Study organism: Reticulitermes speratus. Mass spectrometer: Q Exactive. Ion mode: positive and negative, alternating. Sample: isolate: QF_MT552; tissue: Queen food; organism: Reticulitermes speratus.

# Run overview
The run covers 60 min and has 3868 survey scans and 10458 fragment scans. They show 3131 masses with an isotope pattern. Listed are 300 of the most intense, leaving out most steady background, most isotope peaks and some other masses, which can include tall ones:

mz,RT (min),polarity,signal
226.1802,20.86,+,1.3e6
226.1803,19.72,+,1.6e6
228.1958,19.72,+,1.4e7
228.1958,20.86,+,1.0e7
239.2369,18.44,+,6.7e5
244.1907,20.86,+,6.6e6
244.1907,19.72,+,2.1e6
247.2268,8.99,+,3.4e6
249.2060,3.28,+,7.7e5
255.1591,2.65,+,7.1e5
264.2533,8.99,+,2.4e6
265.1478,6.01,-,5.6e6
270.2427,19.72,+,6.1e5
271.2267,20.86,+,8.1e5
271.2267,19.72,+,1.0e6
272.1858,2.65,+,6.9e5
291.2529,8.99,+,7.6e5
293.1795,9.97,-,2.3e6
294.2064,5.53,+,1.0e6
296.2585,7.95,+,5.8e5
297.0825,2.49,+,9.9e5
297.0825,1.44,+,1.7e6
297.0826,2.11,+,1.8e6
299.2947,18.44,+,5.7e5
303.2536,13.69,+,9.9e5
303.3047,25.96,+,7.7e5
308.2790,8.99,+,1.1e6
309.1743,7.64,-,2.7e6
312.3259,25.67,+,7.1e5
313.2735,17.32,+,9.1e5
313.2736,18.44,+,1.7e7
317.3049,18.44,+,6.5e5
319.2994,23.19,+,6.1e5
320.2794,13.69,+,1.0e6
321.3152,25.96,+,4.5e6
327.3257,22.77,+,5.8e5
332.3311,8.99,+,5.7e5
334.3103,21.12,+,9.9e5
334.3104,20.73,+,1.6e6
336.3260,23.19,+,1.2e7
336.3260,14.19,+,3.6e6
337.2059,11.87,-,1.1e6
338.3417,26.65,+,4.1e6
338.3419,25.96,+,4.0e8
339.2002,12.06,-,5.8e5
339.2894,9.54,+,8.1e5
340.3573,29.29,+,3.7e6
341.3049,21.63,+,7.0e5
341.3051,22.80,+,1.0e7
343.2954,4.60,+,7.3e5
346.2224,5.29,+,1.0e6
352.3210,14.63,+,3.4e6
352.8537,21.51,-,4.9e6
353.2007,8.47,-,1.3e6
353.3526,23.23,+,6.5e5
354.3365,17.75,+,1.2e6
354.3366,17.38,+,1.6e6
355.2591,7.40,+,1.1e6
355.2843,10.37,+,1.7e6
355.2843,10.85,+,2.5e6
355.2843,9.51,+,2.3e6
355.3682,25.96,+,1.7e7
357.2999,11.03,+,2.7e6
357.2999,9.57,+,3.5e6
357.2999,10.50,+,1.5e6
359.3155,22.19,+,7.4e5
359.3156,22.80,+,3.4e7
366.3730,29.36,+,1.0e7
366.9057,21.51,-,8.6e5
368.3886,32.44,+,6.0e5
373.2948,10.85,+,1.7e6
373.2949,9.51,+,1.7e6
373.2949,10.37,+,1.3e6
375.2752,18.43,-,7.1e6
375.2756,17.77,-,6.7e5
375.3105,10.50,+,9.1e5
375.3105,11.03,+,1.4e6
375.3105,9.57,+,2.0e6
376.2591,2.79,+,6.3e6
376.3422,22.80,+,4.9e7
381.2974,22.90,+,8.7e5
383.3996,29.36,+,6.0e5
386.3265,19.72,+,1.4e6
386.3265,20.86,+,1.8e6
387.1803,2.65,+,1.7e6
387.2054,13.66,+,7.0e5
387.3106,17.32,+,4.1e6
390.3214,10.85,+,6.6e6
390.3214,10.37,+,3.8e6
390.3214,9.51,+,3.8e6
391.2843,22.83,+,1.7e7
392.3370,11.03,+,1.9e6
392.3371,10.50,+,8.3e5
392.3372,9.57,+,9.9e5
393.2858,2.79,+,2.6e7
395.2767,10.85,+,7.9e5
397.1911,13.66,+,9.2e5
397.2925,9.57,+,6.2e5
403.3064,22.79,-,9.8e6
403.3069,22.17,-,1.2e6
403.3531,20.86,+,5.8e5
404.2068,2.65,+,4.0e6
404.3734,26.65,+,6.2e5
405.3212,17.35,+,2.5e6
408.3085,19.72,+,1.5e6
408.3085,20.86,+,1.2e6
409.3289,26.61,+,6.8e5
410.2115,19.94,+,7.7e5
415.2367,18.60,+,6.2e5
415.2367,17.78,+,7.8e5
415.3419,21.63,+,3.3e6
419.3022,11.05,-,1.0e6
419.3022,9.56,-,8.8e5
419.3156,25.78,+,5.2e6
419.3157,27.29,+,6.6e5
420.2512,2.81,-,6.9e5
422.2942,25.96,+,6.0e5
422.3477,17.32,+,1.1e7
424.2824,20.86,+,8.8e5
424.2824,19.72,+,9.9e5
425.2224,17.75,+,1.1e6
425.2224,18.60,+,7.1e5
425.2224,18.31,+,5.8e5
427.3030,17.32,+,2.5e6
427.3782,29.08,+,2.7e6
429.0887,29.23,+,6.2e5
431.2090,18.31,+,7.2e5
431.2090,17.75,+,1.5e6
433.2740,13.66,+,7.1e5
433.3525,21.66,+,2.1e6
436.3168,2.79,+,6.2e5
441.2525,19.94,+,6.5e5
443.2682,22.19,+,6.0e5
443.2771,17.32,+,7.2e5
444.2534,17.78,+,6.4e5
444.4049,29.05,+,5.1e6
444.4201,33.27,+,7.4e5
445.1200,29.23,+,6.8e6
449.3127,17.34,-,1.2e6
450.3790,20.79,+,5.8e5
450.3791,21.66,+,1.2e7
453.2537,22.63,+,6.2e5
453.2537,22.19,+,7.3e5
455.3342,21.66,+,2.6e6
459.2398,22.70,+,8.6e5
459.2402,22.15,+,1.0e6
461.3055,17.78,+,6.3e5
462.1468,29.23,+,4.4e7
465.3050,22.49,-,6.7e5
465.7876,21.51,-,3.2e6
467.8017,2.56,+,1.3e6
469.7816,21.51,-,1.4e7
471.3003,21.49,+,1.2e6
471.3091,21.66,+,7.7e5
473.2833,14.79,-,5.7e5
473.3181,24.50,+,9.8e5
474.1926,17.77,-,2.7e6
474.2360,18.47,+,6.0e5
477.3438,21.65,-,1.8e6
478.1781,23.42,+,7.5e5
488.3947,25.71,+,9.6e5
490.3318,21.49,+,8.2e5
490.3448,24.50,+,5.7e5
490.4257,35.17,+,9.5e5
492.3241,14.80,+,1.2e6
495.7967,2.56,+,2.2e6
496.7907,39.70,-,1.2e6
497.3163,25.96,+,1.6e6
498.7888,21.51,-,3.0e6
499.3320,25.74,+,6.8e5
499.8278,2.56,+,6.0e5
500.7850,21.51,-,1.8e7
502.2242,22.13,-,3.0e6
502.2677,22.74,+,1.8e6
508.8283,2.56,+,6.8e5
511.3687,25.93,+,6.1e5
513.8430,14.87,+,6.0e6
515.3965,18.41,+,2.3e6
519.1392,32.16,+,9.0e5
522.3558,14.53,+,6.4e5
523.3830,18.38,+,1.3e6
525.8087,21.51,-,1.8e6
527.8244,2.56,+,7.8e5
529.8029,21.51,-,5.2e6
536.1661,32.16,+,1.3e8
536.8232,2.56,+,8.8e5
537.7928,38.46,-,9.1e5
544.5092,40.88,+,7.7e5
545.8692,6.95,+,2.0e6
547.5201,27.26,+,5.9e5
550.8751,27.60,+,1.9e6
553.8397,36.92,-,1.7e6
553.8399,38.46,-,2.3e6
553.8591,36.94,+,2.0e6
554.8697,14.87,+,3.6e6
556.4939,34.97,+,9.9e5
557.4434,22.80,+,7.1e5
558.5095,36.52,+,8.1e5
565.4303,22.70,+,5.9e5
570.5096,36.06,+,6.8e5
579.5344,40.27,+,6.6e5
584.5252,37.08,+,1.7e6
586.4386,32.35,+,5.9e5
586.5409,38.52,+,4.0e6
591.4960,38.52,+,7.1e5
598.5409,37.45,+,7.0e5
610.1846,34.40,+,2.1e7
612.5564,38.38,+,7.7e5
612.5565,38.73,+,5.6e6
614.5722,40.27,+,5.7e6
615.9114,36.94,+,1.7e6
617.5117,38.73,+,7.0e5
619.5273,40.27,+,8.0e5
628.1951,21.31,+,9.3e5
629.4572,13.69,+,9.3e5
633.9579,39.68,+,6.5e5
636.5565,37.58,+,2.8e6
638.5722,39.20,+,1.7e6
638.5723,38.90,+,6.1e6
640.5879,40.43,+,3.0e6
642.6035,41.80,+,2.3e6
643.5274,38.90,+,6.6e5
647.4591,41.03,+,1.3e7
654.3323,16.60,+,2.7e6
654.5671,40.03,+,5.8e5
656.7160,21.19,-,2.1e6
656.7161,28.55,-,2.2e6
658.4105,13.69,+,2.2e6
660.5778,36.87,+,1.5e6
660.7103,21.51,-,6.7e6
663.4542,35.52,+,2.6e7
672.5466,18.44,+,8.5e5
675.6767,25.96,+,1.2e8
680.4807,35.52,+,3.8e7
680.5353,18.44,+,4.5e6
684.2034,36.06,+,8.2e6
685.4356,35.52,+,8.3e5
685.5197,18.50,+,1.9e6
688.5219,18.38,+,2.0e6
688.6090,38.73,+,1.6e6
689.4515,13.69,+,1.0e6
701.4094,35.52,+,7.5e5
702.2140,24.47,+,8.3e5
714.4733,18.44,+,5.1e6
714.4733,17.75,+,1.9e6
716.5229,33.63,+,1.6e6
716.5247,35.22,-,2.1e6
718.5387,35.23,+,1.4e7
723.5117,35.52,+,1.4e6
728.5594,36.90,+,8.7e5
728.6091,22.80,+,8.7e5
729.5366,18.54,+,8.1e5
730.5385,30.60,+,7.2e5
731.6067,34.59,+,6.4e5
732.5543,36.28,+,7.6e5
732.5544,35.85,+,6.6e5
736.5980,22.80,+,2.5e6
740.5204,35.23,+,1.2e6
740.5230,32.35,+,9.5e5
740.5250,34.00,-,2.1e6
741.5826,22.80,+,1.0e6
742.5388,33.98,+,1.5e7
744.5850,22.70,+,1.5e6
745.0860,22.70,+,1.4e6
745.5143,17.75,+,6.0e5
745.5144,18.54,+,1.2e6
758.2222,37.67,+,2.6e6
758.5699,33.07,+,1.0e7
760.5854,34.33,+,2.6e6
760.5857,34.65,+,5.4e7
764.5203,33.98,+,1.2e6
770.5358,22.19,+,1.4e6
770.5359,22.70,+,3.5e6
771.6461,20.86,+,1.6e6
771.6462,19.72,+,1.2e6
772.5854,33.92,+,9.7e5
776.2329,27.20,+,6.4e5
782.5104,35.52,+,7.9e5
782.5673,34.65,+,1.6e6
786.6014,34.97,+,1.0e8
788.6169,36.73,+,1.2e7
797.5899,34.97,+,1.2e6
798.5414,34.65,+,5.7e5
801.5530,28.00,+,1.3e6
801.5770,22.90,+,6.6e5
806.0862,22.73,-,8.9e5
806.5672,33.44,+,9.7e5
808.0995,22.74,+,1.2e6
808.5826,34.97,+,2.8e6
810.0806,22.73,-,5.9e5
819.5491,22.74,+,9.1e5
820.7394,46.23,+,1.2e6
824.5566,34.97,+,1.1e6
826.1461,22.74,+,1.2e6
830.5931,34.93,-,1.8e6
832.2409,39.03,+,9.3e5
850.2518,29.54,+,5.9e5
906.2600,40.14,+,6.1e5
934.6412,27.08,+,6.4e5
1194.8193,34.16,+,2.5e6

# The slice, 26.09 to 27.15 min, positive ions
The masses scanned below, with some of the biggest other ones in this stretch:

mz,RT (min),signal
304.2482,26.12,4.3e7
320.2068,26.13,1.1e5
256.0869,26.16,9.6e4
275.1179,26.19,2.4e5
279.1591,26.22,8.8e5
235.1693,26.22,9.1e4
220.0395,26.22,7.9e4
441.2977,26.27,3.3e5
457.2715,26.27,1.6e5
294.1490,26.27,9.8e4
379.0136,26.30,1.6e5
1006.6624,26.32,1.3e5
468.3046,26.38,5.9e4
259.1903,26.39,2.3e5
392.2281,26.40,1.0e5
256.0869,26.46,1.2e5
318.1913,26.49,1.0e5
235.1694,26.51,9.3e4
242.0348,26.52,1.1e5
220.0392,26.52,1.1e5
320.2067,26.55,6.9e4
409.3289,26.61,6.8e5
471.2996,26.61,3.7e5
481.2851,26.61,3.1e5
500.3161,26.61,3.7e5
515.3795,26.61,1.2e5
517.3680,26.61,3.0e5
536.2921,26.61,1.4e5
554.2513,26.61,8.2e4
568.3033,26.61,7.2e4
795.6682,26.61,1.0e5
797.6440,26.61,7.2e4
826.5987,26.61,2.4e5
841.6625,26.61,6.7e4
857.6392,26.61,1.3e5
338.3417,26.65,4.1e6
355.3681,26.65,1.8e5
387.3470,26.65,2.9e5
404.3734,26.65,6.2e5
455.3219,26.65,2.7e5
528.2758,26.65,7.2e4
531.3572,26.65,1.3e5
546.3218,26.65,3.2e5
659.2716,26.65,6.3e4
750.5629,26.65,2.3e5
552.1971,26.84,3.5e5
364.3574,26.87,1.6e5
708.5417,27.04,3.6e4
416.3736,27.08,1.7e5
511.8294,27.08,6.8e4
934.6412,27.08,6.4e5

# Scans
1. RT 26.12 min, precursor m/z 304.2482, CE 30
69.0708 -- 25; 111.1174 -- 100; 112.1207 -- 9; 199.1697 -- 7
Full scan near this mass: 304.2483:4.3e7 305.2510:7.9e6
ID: [M+NH4]+ of C16H30O4, probably 2,2,4-Trimethyl-1,3-pentadienol diisobutyrate, CC(C)C(=O)OCC(C)(C)C(OC(=O)C(C)C)C(C)C. (p = 0.87). Class: Carboxylic acids and derivatives.
Candidates for C16H30O4 [M+NH4]+, with the chance of each:
0.87 2,2,4-Trimethyl-1,3-pentadienol diisobutyrate, CC(C)C(=O)OCC(C)(C)C(OC(=O)C(C)C)C(C)C
0.04 (3-butanoyloxy-2,2,4-trimethylpentyl) butanoate, CCCC(=O)OCC(C)(C)C(OC(=O)CCC)C(C)C
0.09 none of these
Assigned peaks:
69.0708 C5H9+
111.1174 C8H15+
199.1697 C12H23O2+

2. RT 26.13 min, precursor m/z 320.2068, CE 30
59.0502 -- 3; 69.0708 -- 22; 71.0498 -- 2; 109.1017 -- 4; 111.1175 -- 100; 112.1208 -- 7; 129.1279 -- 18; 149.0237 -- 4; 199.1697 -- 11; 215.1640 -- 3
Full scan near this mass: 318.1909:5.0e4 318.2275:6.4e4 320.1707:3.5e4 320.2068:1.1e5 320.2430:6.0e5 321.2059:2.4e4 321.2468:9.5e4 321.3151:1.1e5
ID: Likely formula C15H26O6 ([M+NH4]+, ion C15H30NO6+). (p = 0.78) The spectrum may be mixed.
Assigned peaks:
69.0708 C5H9+
109.1017 C8H13+
111.1175 C8H15+
129.1279 C8H17O+
149.0237 C8H5O3+
199.1697 C12H23O2+

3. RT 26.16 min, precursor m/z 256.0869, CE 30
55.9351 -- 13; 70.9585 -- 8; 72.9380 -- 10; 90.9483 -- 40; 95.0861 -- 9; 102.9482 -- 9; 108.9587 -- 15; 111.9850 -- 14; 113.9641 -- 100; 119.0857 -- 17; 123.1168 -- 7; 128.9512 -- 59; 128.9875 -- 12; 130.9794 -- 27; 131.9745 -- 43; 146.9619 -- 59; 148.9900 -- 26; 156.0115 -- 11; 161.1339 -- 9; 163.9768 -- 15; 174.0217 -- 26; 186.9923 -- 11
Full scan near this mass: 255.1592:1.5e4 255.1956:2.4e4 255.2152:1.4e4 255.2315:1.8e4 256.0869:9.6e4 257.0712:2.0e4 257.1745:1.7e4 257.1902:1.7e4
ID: Likely iron adduct ion: FeC10H20N2O2+. (p = 0.95)

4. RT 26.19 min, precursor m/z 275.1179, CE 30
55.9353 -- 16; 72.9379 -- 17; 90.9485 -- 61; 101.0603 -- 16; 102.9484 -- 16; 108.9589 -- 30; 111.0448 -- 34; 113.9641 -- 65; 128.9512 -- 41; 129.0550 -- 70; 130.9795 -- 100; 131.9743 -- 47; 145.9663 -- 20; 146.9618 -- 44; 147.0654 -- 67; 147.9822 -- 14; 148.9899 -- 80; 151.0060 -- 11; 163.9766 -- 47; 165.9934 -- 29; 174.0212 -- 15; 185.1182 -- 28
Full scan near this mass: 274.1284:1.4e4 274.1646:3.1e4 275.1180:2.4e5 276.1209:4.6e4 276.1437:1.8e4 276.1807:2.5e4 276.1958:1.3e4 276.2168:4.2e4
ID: Likely iron adduct ion: FeC11H25NO3+. (p = 0.91)

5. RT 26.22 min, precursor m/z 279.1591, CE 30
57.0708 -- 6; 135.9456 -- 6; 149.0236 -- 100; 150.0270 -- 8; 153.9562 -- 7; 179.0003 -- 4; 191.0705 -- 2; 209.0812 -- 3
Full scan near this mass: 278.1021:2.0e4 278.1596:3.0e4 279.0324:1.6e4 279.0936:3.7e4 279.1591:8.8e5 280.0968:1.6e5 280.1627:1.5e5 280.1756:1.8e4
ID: Likely formula C16H22O4 ([M+H]+, ion C16H23O4+). This spectrum alone may not be enough to confirm it. (p = 0.70).
Assigned peaks:
57.0708 C4H9+
149.0236 C8H5O3+

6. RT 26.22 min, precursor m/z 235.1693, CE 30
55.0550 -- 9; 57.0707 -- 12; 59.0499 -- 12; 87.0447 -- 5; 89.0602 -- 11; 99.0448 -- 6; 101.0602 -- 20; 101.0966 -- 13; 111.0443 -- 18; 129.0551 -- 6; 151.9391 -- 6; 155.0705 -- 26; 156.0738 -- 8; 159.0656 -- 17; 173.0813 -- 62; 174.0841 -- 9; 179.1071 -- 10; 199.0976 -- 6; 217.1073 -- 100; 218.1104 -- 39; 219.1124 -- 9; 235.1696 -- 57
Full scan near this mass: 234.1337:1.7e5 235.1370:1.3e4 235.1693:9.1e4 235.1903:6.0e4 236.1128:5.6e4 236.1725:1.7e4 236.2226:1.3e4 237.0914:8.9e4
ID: Tentative composition C15H23O2+. This spectrum alone may not be enough to confirm it. Much of the strong signal is not assigned to this ion.

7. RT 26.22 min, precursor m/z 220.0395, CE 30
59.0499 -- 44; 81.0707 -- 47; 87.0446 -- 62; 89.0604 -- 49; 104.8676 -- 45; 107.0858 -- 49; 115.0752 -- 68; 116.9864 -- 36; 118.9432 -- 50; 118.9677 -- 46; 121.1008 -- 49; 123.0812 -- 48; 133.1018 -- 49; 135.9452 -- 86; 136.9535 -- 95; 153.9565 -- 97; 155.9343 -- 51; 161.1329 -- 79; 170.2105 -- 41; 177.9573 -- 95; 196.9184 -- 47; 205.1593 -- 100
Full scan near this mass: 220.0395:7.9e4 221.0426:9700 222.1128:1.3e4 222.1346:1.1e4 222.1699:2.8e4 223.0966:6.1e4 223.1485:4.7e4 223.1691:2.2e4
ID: Likely iron adduct ion: FeC7H16O4+. A better scan would help confirm this. (p = 0.71)

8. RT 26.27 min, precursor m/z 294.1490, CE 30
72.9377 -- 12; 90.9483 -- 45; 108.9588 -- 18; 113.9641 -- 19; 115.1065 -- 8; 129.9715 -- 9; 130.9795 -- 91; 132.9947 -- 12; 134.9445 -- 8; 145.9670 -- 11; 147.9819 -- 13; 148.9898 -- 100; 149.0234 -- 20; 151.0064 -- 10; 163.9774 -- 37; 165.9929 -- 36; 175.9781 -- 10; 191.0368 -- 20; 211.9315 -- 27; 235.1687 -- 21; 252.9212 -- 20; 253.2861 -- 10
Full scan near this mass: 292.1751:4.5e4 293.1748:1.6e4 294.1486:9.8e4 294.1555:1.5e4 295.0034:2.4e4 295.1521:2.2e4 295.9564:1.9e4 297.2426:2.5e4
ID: Likely iron adduct ion: FeC12H30O4+. (p = 0.76)

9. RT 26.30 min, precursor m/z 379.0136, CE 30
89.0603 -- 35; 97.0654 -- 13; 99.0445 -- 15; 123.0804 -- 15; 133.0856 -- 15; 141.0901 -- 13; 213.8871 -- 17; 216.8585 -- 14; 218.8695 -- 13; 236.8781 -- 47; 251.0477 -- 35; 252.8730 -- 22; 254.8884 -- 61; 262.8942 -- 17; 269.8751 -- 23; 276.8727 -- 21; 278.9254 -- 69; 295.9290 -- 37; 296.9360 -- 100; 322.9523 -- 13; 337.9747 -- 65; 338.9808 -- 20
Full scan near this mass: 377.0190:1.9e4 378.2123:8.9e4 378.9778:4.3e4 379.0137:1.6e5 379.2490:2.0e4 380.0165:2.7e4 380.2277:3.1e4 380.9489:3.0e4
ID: Reads as inorganic or metal-containing ion. (p = 0.80)

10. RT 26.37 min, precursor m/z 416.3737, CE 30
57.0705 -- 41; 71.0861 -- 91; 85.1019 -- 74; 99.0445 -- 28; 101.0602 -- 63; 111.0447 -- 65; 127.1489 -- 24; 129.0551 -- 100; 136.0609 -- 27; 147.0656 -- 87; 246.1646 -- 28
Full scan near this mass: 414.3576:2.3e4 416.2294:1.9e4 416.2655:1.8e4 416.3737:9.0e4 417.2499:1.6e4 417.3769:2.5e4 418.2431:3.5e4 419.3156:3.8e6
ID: Ion formula C24H50NO4+; adduct and structure open. (p = 1.00). Class: Fatty Acyls.
Assigned peaks:
57.0705 C4H9+
71.0861 C5H11+
85.1019 C6H13+
99.0445 C5H7O2+
101.0602 C5H9O2+
111.0447 C6H7O2+
127.1489 C9H19+
129.0551 C6H9O3+
147.0656 C6H11O4+

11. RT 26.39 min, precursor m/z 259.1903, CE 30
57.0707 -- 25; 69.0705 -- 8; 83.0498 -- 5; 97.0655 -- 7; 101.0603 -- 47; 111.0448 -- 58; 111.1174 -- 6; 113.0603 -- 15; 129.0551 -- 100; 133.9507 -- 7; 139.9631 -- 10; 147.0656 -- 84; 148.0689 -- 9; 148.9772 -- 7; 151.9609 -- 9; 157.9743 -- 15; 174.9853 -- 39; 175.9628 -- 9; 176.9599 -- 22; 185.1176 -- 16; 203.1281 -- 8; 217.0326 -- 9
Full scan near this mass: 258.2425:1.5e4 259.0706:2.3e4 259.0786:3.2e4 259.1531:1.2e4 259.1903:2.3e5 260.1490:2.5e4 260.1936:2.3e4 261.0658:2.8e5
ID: Likely formula C14H26O4 ([M+H]+, ion C14H27O4+). (p = 0.97). Class: Fatty Acyls.
Candidates for C14H26O4 [M+H]+, with the chance of each:
0.49 Diisobutyl adipate, CC(C)COC(=O)CCCCC(=O)OCC(C)C
0.13 dibutyladipate, CCCCOC(=O)CCCCC(=O)OCCCC
0.38 none of these
Assigned peaks:
57.0707 C4H9+
69.0705 C5H9+
83.0498 C5H7O+
97.0655 C6H9O+
101.0603 C5H9O2+
111.0448 C6H7O2+
111.1174 C8H15+
113.0603 C6H9O2+
129.0551 C6H9O3+
147.0656 C6H11O4+
185.1176 C10H17O3+ (loss of C4H10O)
203.1281 C10H19O4+ (loss of C4H8)

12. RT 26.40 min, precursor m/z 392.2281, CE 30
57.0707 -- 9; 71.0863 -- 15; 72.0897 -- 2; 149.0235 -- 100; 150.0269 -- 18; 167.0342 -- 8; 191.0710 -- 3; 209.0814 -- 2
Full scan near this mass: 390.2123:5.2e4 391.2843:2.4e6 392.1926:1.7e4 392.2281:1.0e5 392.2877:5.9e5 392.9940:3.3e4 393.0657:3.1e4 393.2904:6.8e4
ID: Tentative composition C18H34NO8+. This spectrum alone may not be enough to confirm it. (p = 0.67) The spectrum may be mixed.
Assigned peaks:
57.0707 C4H9+
71.0863 C5H11+
149.0235 C8H5O3+
167.0342 C8H7O4+

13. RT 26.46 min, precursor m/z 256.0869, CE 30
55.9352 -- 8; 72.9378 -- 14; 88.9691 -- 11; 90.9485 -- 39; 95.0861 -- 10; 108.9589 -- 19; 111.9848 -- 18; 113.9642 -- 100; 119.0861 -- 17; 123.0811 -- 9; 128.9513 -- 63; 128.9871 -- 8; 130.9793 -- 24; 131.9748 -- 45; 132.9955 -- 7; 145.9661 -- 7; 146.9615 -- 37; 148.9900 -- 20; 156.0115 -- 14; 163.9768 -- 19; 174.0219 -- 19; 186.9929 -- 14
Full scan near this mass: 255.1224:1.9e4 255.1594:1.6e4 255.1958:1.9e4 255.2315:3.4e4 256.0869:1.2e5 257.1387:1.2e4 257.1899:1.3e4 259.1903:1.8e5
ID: Likely iron adduct ion: FeC10H20N2O2+. (p = 0.95)

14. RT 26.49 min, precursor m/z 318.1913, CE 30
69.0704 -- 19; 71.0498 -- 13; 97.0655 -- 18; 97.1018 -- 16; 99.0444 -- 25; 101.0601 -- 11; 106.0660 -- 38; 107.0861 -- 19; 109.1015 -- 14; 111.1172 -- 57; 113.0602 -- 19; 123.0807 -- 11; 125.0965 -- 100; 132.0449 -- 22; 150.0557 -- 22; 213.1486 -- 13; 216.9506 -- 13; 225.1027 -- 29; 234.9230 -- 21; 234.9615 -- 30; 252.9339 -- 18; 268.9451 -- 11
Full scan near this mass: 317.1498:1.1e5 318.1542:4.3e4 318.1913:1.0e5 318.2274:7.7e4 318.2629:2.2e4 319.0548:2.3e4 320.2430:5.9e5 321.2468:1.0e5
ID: Tentative composition C15H28NO6+. (p = 0.78) The spectrum may be mixed.
Assigned peaks:
69.0704 C5H9+
71.0498 C4H7O+
97.0655 C6H9O+
97.1018 C7H13+
99.0444 C5H7O2+
101.0601 C5H9O2+
107.0861 C8H11+
109.1015 C8H13+
111.1172 C8H15+
113.0602 C6H9O2+
123.0807 C8H11O+
125.0965 C8H13O+
150.0557 C8H8NO2+
213.1486 C12H21O3+

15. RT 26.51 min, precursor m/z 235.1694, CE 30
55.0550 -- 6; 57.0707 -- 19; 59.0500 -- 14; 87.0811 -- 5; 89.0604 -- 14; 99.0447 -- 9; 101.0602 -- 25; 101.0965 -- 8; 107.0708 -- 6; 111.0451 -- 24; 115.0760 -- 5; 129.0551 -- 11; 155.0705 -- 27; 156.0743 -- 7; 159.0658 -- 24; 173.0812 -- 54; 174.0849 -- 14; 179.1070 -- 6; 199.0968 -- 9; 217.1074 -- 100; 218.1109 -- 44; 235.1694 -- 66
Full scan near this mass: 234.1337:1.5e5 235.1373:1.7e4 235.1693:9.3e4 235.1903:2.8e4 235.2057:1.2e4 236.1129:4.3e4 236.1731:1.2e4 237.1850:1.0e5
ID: Tentative composition C15H23O2+. This spectrum alone may not be enough to confirm it. Much of the strong signal is not assigned to this ion.

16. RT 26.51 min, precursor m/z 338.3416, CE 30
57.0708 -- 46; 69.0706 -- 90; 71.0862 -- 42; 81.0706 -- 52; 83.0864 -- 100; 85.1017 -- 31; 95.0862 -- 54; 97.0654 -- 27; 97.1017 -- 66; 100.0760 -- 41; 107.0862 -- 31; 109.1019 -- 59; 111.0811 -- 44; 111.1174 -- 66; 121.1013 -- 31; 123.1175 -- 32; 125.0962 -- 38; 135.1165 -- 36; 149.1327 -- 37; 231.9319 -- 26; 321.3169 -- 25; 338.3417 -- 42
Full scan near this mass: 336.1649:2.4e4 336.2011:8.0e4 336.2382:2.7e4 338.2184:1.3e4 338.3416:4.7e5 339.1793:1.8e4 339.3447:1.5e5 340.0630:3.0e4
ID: A weak lead: FA 22:1 amide, C22H43NO, [M+H]+. (p = 0.56).
Assigned peaks:
57.0708 C4H9+
69.0706 C5H9+
71.0862 C5H11+
81.0706 C6H9+
83.0864 C6H11+
85.1017 C6H13+
95.0862 C7H11+
97.0654 C6H9O+
97.1017 C7H13+
100.0760 C5H10NO+
107.0862 C8H11+
109.1019 C8H13+
111.0811 C7H11O+
111.1174 C8H15+
121.1013 C9H13+
123.1175 C9H15+
125.0962 C8H13O+
135.1165 C10H15+
149.1327 C11H17+
321.3169 C22H41O+ (loss of NH3)
338.3417 precursor

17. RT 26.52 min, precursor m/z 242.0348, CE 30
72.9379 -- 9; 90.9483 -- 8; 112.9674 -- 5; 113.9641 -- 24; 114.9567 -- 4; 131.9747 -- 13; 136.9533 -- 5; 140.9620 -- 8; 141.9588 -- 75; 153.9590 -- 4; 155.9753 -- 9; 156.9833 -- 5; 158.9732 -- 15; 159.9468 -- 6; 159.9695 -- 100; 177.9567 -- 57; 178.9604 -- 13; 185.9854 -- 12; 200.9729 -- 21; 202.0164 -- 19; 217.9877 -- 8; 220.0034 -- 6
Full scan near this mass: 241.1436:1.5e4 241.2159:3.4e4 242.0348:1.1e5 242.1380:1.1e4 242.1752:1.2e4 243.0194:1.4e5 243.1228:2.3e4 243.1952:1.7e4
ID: Reads as inorganic or metal-containing ion. (p = 0.80)

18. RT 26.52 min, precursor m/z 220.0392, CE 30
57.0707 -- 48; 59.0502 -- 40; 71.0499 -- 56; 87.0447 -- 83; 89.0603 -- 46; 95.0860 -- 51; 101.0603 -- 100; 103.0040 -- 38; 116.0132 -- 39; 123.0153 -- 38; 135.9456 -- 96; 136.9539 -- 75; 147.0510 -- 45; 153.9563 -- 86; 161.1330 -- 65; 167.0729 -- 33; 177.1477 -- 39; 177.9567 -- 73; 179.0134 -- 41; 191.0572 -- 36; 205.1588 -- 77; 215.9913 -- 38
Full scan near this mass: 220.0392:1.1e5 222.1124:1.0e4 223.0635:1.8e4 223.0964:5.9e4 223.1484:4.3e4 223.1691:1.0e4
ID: Likely iron adduct ion: FeC7H16O4+. A better scan would help confirm this. (p = 0.71)

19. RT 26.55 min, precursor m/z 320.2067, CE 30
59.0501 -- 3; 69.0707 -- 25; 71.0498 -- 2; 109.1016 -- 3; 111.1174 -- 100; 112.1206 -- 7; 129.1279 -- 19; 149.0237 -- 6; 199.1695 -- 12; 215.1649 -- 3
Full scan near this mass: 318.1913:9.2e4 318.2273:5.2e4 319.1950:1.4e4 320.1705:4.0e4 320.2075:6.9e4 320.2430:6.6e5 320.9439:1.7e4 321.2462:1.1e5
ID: Likely formula C15H26O6 ([M+NH4]+, ion C15H30NO6+). (p = 0.78) The spectrum may be mixed.
Assigned peaks:
69.0707 C5H9+
111.1174 C8H15+
129.1279 C8H17O+
149.0237 C8H5O3+
199.1695 C12H23O2+

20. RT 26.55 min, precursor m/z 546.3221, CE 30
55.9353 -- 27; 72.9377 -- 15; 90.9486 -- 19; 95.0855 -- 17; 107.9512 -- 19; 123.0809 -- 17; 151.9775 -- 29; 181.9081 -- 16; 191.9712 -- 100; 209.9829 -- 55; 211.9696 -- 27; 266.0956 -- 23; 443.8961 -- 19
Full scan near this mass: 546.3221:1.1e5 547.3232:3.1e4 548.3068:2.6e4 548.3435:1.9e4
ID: Unassigned.

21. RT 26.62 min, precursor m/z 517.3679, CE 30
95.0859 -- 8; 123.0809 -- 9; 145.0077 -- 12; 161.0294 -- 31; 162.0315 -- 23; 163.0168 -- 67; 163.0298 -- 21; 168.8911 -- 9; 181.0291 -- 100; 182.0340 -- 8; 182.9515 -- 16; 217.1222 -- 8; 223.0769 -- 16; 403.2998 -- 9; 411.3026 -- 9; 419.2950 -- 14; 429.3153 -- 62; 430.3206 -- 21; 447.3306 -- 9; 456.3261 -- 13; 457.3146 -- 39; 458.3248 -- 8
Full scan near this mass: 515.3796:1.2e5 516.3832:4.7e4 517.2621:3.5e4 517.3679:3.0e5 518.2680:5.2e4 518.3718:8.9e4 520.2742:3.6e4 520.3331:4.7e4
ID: No confident match or formula.

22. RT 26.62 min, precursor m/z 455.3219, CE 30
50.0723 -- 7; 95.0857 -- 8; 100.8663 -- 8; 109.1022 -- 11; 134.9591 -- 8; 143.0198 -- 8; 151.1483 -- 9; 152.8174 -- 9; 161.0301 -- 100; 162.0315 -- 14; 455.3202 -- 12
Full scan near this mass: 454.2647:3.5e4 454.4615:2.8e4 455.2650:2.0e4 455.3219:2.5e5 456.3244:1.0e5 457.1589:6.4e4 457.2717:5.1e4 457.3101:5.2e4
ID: Unassigned.

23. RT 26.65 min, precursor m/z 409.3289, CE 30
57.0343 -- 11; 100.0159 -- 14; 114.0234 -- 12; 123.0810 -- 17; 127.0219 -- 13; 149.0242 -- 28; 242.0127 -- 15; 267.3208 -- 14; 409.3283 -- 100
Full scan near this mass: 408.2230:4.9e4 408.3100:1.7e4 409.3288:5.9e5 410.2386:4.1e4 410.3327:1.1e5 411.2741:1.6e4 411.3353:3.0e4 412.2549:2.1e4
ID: Ion formula C23H46NaO4+; adduct and structure open. This ion alone may not settle the call.

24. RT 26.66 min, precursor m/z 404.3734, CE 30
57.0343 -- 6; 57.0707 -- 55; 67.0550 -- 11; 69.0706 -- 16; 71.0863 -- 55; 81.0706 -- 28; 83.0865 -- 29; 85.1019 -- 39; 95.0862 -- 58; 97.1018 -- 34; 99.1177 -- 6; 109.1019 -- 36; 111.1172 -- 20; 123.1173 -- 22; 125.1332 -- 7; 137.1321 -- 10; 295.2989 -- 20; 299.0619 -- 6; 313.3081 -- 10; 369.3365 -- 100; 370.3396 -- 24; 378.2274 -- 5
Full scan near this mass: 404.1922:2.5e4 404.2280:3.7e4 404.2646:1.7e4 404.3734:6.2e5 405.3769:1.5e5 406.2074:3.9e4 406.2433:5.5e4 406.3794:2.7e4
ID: Elutes with scan 23, and the two masses fit one molecule, C23H46O4, as [M+Na]+ there and [M+NH4]+ here. [M+NH4]+ of MG 20:0, C23H46O4. (p = 0.92).
Assigned peaks:
57.0343 C3H5O+
57.0707 C4H9+
67.0550 C5H7+
69.0706 C5H9+
71.0863 C5H11+
81.0706 C6H9+
83.0865 C6H11+
85.1019 C6H13+
95.0862 C7H11+
97.1018 C7H13+
99.1177 C7H15+
109.1019 C8H13+
111.1172 C8H15+
123.1173 C9H15+
125.1332 C9H17+
137.1321 C10H17+
369.3365 C23H45O3+ (loss of H2O + NH3)

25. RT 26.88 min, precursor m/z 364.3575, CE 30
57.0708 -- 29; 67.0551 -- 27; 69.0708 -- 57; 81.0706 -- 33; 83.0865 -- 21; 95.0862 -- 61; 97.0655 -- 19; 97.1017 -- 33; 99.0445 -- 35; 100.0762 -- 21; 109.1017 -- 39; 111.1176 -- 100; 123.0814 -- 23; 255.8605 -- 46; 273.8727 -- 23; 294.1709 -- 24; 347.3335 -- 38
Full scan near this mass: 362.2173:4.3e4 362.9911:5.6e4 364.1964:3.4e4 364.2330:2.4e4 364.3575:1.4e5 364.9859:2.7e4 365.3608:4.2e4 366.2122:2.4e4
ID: Ion formula C24H46NO+; adduct and structure open. (p = 0.96).
Assigned peaks:
57.0708 C4H9+
67.0551 C5H7+
69.0708 C5H9+
81.0706 C6H9+
83.0865 C6H11+
95.0862 C7H11+
97.0655 C6H9O+
97.1017 C7H13+
100.0762 C5H10NO+
109.1017 C8H13+
111.1176 C8H15+
123.0814 C8H11O+

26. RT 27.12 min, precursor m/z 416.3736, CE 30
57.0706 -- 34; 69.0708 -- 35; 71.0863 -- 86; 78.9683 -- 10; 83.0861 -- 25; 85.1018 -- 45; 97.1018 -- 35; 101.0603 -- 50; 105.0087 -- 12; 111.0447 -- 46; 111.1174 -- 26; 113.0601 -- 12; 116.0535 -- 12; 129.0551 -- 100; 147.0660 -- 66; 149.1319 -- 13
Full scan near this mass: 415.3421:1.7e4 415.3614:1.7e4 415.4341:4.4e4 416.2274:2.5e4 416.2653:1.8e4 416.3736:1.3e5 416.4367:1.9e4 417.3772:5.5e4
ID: Likely formula C24H46O4 ([M+NH4]+, ion C24H50NO4+). (p = 0.95). Class: Fatty Acyls.
Candidates for C24H46O4 [M+NH4]+, with the chance of each:
0.06 bis(7-methyloctyl) hexanedioate, CC(C)CCCCCCOC(=O)CCCCC(=O)OCCCCCCC(C)C
0.05 6-(2,15-dimethylhexadecan-8-yloxy)-6-oxohexanoic acid, CC(C)CCCCCCC(CCCCCC(C)C)OC(=O)CCCCC(=O)O
0.89 none of these
Assigned peaks:
57.0706 C4H9+
69.0708 C5H9+
71.0863 C5H11+
83.0861 C6H11+
85.1018 C6H13+
97.1018 C7H13+
101.0603 C5H9O2+
111.0447 C6H7O2+
111.1174 C8H15+
113.0601 C6H9O2+
129.0551 C6H9O3+
147.0660 C6H11O4+

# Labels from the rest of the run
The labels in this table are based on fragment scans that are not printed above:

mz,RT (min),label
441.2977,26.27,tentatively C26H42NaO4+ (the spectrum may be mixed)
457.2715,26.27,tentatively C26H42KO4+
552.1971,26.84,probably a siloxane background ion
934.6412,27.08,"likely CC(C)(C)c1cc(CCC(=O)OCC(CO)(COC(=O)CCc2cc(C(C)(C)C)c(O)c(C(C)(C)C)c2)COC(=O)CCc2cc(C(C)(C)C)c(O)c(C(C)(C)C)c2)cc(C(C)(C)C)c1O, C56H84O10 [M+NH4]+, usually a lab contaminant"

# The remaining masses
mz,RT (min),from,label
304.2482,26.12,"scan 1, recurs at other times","likely 2,2,4-Trimethyl-1,3-pentadienol diisobutyrate, C16H30O4 [M+NH4]+, usually a lab contaminant (perhaps background, or a peak's tail)"
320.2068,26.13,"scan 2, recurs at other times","probably C15H26O6 [M+NH4]+ (the spectrum may be mixed) (perhaps background, or a peak's tail)"
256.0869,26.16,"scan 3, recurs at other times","probably an iron adduct ion (perhaps background, or a peak's tail)"
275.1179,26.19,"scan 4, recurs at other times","probably an iron adduct ion (perhaps background, or a peak's tail)"
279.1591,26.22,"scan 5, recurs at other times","probably C16H22O4 [M+H]+ (perhaps background, or a peak's tail)"
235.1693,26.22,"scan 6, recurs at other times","tentatively C15H23O2+ (the spectrum may be mixed) (perhaps background, or a peak's tail)"
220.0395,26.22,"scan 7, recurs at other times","probably an iron adduct ion (perhaps background, or a peak's tail)"
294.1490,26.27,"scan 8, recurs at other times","probably an iron adduct ion (perhaps background, or a peak's tail)"
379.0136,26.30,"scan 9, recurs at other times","probably an inorganic or metal-containing ion (perhaps background, or a peak's tail)"
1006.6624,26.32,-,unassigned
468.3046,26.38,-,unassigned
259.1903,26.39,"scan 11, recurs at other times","probably C14H26O4 [M+H]+ (perhaps background, or a peak's tail)"
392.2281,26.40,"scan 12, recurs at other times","tentatively C18H34NO8+ (the spectrum may be mixed) (perhaps background, or a peak's tail)"
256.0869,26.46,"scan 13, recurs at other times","probably an iron adduct ion (perhaps background, or a peak's tail)"
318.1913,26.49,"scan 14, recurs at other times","tentatively C15H28NO6+ (the spectrum may be mixed) (perhaps background, or a peak's tail)"
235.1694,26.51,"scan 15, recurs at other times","tentatively C15H23O2+ (the spectrum may be mixed) (perhaps background, or a peak's tail)"
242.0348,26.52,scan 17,probably an inorganic or metal-containing ion
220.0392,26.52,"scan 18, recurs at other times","probably an iron adduct ion (perhaps background, or a peak's tail)"
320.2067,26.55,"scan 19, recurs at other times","probably C15H26O6 [M+NH4]+ (the spectrum may be mixed) (perhaps background, or a peak's tail)"
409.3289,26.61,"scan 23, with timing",probably [M+Na]+ of the molecule that gives 404.3734 (MG 20:0)
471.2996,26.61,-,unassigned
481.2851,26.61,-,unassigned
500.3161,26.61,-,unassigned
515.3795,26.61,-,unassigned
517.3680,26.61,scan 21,unassigned
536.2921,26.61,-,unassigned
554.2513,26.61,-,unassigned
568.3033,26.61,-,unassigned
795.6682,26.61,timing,probably [2M+Na]+ of the molecule that gives 404.3734 (MG 20:0)
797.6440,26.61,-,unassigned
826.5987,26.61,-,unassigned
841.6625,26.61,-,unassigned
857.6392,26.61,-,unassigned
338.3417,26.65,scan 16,"tentatively FA 22:1 amide, C22H43NO [M+H]+, usually a lab contaminant"
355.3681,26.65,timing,"probably [M+NH4]+ of the molecule that gives 338.3417 (tentatively FA 22:1 amide), usually a lab contaminant"
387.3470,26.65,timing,probably [M+H]+ of the molecule that gives 404.3734 (MG 20:0)
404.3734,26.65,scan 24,"MG 20:0, C23H46O4 [M+NH4]+"
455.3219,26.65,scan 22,unassigned
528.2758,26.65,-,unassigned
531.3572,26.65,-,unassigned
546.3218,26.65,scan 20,unassigned
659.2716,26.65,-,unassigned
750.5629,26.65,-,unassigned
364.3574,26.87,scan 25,C24H46NO+
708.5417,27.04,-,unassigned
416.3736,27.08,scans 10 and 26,probably C24H46O4 [M+NH4]+
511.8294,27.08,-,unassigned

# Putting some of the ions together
- At 26.65 min, 4 masses probably come from one molecule, MG 20:0 (C23H46O4): 404.3734 [M+NH4]+, 387.3470 [M+H]+, 409.3289 [M+Na]+ and 795.6682 [2M+Na]+.
- At 26.65 min, 2 masses probably come from one molecule, tentatively FA 22:1 amide (C22H43NO), usually a lab contaminant: 338.3417 [M+H]+ and 355.3681 [M+NH4]+.